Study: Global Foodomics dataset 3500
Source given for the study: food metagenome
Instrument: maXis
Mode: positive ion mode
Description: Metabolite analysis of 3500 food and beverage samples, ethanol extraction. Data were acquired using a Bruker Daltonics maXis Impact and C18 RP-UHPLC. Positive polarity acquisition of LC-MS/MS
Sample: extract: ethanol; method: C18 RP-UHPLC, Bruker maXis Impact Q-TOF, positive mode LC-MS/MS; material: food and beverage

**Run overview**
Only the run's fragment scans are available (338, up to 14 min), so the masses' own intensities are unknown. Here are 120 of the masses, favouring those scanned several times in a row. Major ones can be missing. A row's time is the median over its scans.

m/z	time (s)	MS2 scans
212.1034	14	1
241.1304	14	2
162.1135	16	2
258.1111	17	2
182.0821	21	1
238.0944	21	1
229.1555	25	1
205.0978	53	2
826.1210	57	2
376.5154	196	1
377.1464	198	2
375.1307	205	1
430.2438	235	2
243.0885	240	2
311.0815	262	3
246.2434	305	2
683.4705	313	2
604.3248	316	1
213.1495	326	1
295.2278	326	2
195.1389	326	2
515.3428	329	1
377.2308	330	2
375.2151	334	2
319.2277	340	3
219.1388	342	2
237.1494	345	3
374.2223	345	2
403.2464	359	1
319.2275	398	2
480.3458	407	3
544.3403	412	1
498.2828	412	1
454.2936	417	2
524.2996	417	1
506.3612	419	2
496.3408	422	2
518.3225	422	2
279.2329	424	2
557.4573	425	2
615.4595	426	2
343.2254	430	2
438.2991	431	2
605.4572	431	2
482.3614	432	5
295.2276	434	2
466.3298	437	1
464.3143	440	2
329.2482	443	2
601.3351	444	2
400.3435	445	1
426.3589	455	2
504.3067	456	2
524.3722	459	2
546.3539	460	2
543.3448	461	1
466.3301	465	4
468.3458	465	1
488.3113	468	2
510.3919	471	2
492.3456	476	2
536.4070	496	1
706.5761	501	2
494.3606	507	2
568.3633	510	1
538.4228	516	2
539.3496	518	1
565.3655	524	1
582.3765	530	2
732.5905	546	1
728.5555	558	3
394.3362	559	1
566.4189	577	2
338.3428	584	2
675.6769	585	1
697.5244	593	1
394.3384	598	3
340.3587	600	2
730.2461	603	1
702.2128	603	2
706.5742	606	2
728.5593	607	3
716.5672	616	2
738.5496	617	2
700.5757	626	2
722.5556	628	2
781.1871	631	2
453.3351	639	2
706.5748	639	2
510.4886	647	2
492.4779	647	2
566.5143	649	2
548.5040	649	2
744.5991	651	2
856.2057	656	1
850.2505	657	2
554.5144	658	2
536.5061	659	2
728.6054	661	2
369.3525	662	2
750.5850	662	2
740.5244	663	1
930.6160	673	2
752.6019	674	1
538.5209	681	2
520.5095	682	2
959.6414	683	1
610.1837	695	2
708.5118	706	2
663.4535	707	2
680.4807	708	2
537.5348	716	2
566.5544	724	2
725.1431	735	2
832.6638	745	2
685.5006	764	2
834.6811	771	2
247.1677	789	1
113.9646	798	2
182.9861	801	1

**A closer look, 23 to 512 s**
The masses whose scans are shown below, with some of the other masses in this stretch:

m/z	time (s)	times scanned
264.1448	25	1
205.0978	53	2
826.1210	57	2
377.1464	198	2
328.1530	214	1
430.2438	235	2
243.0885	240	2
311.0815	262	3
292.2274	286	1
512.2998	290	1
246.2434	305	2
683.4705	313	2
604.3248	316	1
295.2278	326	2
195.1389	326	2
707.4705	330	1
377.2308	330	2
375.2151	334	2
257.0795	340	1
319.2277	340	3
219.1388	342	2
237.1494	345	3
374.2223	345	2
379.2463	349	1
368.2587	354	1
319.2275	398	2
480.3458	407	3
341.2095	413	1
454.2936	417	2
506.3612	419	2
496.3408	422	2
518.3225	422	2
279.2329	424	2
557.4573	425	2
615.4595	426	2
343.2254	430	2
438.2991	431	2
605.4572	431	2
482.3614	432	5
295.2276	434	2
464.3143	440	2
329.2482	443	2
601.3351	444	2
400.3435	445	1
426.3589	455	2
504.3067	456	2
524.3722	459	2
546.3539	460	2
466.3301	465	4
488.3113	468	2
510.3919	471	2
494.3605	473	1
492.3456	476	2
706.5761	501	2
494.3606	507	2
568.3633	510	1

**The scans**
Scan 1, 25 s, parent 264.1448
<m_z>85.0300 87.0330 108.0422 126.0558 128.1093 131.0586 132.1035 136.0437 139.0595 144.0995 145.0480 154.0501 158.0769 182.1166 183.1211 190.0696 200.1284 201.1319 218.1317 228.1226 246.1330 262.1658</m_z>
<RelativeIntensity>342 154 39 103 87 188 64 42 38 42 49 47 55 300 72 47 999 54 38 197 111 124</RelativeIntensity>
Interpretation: Composition C11H22NO6+; not identified further. This scan alone may not settle the call.
Peaks:
- 126.0558 C6H8NO2+
- 132.1035 C6H14NO2+ (loss of C5H8O4)
- 200.1284 C10H18NO3+ (loss of CH2O2 + H2O)

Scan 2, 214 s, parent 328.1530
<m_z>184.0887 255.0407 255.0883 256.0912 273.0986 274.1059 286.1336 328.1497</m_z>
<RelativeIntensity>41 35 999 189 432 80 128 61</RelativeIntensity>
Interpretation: Tentative composition C17H23NNaO4+. This ion alone may not settle the call.
Peaks:
- 255.0883 C13H14NNaO3+•
- 273.0986 C13H16NNaO4+•
- 274.1059 C13H17NNaO4+ (loss of C4H6)

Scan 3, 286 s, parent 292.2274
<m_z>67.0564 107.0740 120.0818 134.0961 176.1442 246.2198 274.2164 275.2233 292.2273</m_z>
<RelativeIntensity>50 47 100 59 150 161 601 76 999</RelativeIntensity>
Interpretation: Composition C18H30NO2+; not identified further. This scan alone may not settle the call.

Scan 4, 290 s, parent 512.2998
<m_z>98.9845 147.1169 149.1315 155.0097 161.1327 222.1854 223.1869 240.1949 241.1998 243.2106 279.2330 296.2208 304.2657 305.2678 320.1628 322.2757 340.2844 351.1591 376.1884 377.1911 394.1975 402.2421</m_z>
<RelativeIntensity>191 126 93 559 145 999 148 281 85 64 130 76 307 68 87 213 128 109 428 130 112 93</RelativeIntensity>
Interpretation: Tentative composition C28H43NNaO6+.
Peaks:
- 147.1169 C11H15+
- 161.1327 C12H17+
- 222.1854 C12H25NNaO+
- 240.1949 C12H27NNaO2+
- 279.2330 C18H31O2+
- 296.2208 C15H31NNaO3+
- 304.2657 C20H34NO+
- 320.1628 C19H23NNaO2+ (loss of C9H20O4)
- 322.2757 C20H36NO2+ (loss of C8H7NaO4)
- 351.1591 C20H24NaO4+ (loss of C8H19NO2)
- 376.1884 C19H29NaO6+•

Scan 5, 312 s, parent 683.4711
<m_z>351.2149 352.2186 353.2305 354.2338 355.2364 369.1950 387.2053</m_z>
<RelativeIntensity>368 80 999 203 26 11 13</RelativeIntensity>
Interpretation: Tentative composition C36H68NaO10+.

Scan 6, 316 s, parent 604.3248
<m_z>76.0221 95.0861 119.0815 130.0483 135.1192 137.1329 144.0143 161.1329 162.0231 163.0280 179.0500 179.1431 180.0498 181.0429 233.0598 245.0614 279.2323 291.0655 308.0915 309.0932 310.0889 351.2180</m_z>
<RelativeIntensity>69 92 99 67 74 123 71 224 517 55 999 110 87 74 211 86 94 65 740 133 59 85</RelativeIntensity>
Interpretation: Tentative composition C28H50N3O9S+. Likely class: Carboxylic acids and derivatives.
Peaks:
- 76.0221 C2H6NS+
- 95.0861 C7H11+
- 119.0815 C4H11N2O2+
- 137.1329 C10H17+
- 161.1329 C12H17+
- 162.0231 C5H8NO3S+
- 179.1431 C10H17N3+•
- 180.0498 C9H10NOS+
- 291.0655 C10H15N2O6S+
- 351.2180 C20H31O5+

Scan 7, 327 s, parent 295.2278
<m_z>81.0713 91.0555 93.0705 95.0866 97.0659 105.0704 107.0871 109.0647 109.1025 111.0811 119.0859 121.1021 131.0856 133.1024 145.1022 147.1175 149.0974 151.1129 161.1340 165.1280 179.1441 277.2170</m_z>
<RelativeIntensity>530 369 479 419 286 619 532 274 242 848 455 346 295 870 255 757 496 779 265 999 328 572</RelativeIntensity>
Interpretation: Tentatively the lipid FA 18:3;O (C18H30O3, [M+H]+).
Peaks:
- 81.0713 C6H9+
- 91.0555 C7H7+
- 93.0705 C7H9+
- 95.0866 C7H11+
- 97.0659 C6H9O+ (loss of C12H22O2)
- 105.0704 C8H9+ (loss of C10H22O3)
- 107.0871 C8H11+ (loss of C10H20O3)
- 109.0647 C7H9O+ (loss of C11H22O2)
- 109.1025 C8H13+ (loss of C10H18O3)
- 111.0811 C7H11O+ (loss of C11H20O2)
- 119.0859 C9H11+ (loss of C9H20O3)
- 121.1021 C9H13+ (loss of C9H18O3)
- 131.0856 C10H11+
- 133.1024 C10H13+ (loss of C8H18O3)
- 145.1022 C11H13+
- 147.1175 C11H15+ (loss of C7H16O3)
- 149.0974 C10H13O+ (loss of C8H18O2)
- 151.1129 C10H15O+ (loss of C8H16O2)
- 161.1340 C12H17+ (loss of C6H14O3)
- 165.1280 C11H17O+ (loss of C7H14O2)
- 179.1441 C12H19O+ (loss of C6H12O2)
- 277.2170 C18H29O2+ (loss of H2O)

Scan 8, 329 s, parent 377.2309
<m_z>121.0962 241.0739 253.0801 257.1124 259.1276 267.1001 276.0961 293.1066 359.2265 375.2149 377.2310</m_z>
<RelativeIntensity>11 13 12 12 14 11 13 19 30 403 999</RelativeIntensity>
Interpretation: Composition C20H34NaO5+; not identified further. This scan alone may not settle the call.

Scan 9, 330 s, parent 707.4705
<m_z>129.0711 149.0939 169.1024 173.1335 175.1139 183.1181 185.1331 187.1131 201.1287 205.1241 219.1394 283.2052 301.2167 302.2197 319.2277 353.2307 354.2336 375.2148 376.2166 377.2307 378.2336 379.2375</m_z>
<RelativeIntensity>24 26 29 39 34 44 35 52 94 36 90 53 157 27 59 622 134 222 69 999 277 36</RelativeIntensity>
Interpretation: Formula candidates: C35H67N2O12+ 0.09.

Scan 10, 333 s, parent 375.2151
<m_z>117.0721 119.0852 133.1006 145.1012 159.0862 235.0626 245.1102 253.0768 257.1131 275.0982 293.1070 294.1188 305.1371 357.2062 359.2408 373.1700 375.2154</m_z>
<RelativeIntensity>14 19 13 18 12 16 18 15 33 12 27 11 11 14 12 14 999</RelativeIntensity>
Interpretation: Likely formula C20H32O5 ([M+Na]+, ion C20H32NaO5+).

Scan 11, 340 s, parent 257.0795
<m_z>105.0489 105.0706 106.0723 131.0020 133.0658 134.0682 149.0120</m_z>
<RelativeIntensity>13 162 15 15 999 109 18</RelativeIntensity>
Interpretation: Tentatively 1'-Acetoxychavicol acetate, C=CC(OC(C)=O)c1ccc(OC(C)=O)cc1 (C13H14O4, [M+Na]+).
Peaks:
- 105.0706 C8H9+ (loss of C5H5NaO4)
- 133.0658 C9H9O+ (loss of C4H5NaO3)
Possible structures for C13H14O4 [M+Na]+ (probability):
- 1'-Acetoxychavicol acetate, C=CC(OC(C)=O)c1ccc(OC(C)=O)cc1: 0.62
- 4-hydroxy cinnamyl alcohol diacetate, CC(=O)OCC=Cc1ccc(OC(C)=O)cc1: 0.05
- none of these: 0.33

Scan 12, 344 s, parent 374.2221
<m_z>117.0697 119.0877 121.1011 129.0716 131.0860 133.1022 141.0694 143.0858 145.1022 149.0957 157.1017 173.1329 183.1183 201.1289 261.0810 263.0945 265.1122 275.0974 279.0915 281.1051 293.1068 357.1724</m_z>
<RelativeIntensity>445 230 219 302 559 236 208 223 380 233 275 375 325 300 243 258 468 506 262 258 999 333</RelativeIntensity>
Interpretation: Likely metal adduct ion.

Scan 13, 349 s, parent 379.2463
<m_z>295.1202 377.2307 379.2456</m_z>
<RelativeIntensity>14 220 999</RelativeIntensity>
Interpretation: Tentative composition C20H36NaO5+. This scan alone may not settle the call.

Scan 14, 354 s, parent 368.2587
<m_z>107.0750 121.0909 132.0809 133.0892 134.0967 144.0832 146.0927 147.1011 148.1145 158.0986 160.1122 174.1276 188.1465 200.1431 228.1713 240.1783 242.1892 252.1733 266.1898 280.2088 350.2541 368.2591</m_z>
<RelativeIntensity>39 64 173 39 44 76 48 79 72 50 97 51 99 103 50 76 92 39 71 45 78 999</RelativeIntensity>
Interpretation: Low-mass fragments fit 146.0927 C5H12N3O2+, 134.0967 C9H12N+, 132.0809 C9H10N+.

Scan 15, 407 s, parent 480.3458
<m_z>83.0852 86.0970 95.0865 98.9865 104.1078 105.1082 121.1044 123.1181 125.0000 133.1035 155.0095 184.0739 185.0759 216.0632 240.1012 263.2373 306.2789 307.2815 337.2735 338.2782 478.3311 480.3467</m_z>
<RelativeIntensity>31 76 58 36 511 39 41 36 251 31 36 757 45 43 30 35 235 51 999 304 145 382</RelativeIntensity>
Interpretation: Composition C24H51NO6P+; not identified further. This scan alone may not settle the call.

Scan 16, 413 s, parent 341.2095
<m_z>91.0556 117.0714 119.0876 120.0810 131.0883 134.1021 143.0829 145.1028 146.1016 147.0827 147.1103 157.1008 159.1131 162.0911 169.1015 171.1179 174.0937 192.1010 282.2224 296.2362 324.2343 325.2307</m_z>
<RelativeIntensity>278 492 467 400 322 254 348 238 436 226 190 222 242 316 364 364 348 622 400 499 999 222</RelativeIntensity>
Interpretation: Low-mass fragments fit 171.1179 C13H15+, 169.1015 C13H13+, 145.1028 C11H13+, 120.0810 C8H10N+, 117.0714 C9H9+, 91.0556 C7H7+.

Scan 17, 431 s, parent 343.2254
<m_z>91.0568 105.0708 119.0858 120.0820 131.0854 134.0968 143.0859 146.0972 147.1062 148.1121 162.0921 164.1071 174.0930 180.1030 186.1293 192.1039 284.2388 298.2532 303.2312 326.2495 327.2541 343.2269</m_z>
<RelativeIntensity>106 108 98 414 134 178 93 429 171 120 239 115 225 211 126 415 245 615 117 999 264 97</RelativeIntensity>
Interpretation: Low-mass fragments fit 143.0859 C11H11+, 134.0968 C9H12N+, 120.0820 C8H10N+, 119.0858 C9H11+, 105.0708 C8H9+.

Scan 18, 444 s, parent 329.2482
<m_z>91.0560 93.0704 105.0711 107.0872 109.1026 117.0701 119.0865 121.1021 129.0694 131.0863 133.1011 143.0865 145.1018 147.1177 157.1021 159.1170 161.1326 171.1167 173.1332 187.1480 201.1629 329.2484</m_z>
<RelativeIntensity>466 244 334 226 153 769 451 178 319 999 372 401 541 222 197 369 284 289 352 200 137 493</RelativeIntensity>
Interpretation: Likely the lipid FA 22:5;O (C22H34O3, [M+H-H2O]+).
Peaks:
- 93.0704 C7H9+
- 105.0711 C8H9+
- 107.0872 C8H11+
- 109.1026 C8H13+
- 117.0701 C9H9+
- 119.0865 C9H11+
- 121.1021 C9H13+
- 131.0863 C10H11+ (loss of C12H22O2)
- 133.1011 C10H13+ (loss of C12H20O2)
- 143.0865 C11H11+ (loss of C11H22O2)
- 145.1018 C11H13+ (loss of C11H20O2)
- 147.1177 C11H15+ (loss of C11H18O2)
- 157.1021 C12H13+ (loss of C10H20O2)
- 159.1170 C12H15+ (loss of C10H18O2)
- 161.1326 C12H17+ (loss of C10H16O2)
- 173.1332 C13H17+ (loss of C9H16O2)
- 329.2484 C22H33O2+ (precursor)

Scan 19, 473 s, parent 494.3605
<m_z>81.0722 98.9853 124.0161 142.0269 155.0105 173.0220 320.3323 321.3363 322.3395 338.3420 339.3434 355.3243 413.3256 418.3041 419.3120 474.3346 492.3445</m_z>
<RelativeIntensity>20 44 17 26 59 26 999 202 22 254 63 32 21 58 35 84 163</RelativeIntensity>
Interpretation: Formula candidates: C27H48N3O5+ 0.09.

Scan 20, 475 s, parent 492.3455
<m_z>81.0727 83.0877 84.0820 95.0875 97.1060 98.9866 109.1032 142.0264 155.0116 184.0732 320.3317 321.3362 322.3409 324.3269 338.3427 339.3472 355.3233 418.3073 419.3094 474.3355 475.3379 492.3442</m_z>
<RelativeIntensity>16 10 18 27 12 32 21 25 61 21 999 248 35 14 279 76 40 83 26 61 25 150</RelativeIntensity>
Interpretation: Likely the lipid LPE O-20:2 (C25H50NO6P, [M+H]+).
Peaks:
- 155.0116 C3H8O5P+
- 320.3317 C22H42N+ (loss of C3H9O6P)
- 338.3427 C22H44NO+ (loss of C3H7O5P)
- 355.3233 C22H43O3+ (loss of C3H8NO3P)
- 474.3355 C25H49NO5P+ (loss of H2O)
- 492.3442 C25H51NO6P+ (precursor)

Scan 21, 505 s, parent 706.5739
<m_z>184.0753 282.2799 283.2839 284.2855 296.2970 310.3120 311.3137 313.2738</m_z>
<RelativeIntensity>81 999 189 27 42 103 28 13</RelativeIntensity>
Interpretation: Tentative composition C39H81NO7P+. Likely class: Glycerophospholipids.
Peaks:
- 184.0753 C5H15NO4P+
- 282.2799 C18H36NO+
- 296.2970 C19H38NO+
- 310.3120 C20H40NO+
Possible structures for C39H80NO7P [M+H]+ (probability):
- CCCCCCCCCCCCCCCCCCOCC(O)COP(=O)(O)OCCNC(=O)CCCCCCCCCCCCCCC: 0.06
- none of these: 0.94

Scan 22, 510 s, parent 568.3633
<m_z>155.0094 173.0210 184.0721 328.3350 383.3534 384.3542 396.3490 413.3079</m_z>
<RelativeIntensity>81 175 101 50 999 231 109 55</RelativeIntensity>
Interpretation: Likely the lipid LPS 21:0 (C27H54NO9P, [M+H]+).
Peaks:
- 383.3534 C24H47O3+ (loss of C3H8NO6P)
- 396.3490 C24H46NO3+ (loss of C3H9O6P)

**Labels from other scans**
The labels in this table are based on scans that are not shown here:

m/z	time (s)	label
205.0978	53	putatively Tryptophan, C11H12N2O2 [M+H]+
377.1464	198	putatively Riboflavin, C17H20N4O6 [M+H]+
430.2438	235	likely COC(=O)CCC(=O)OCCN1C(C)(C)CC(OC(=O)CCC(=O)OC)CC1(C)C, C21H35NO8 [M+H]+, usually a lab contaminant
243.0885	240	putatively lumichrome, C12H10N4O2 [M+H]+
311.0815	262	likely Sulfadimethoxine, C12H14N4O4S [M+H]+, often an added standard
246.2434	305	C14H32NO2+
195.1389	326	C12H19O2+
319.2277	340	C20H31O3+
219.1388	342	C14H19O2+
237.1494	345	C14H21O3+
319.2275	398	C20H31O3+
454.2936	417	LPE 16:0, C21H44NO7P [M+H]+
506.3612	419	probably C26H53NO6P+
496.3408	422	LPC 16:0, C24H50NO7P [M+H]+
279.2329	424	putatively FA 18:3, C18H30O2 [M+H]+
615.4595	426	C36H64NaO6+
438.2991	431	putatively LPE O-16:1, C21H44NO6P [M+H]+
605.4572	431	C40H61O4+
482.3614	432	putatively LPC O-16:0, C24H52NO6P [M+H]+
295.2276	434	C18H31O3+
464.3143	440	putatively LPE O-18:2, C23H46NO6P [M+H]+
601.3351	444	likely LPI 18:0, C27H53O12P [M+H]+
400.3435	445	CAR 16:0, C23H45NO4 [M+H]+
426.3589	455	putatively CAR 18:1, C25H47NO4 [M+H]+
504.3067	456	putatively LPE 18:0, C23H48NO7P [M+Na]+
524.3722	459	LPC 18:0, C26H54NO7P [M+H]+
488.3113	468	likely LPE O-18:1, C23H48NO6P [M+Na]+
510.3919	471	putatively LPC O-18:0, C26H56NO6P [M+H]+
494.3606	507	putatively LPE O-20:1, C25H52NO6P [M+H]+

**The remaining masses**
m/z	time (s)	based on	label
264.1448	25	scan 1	probably C11H22NO6+
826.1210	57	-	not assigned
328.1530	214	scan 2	tentatively C17H23NNaO4+
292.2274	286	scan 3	probably C18H30NO2+
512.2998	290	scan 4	tentatively C28H43NNaO6+
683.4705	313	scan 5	tentatively C36H68NaO10+
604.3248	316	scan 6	tentatively C28H50N3O9S+
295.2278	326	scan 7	tentatively FA 18:3;O, C18H30O3 [M+H]+
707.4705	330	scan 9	not assigned
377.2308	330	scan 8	probably C20H34NaO5+
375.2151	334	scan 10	probably C20H32O5 [M+Na]+
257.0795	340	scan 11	tentatively 1'-Acetoxychavicol acetate, C13H14O4 [M+Na]+
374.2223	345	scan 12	probably a metal adduct ion
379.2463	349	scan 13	tentatively C20H36NaO5+
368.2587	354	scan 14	not assigned
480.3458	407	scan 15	probably C24H51NO6P+
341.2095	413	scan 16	not assigned
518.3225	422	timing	probably [M+Na]+ of the molecule that gives 496.3408 (LPC 16:0)
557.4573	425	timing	probably [2M+H]+ of the molecule that gives 279.2329 (putatively FA 18:3)
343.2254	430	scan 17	not assigned
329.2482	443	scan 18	likely FA 22:5;O, C22H34O3 [M+H-H2O]+
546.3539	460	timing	probably [M+Na]+ of the molecule that gives 524.3722 (LPC 18:0)
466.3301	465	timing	probably [M+H]+ of the molecule that gives 488.3113 (likely LPE O-18:1)
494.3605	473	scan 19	not assigned
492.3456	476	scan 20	likely LPE O-20:2, C25H50NO6P [M+H]+
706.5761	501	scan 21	tentatively C39H81NO7P+
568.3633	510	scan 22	likely LPS 21:0, C27H54NO9P [M+H]+

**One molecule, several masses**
- At 422 s, 2 masses probably come from one molecule, LPC 16:0 (C24H50NO7P): 496.3408 [M+H]+ and 518.3225 [M+Na]+.
- At 424 s, 2 masses probably come from one molecule, putatively FA 18:3 (C18H30O2): 279.2329 [M+H]+ and 557.4573 [2M+H]+.
- At 459 s, 2 masses probably come from one molecule, LPC 18:0 (C26H54NO7P): 524.3722 [M+H]+ and 546.3539 [M+Na]+.
- At 468 s, 2 masses probably come from one molecule, likely LPE O-18:1 (C23H48NO6P): 488.3113 [M+Na]+ and 466.3301 [M+H]+.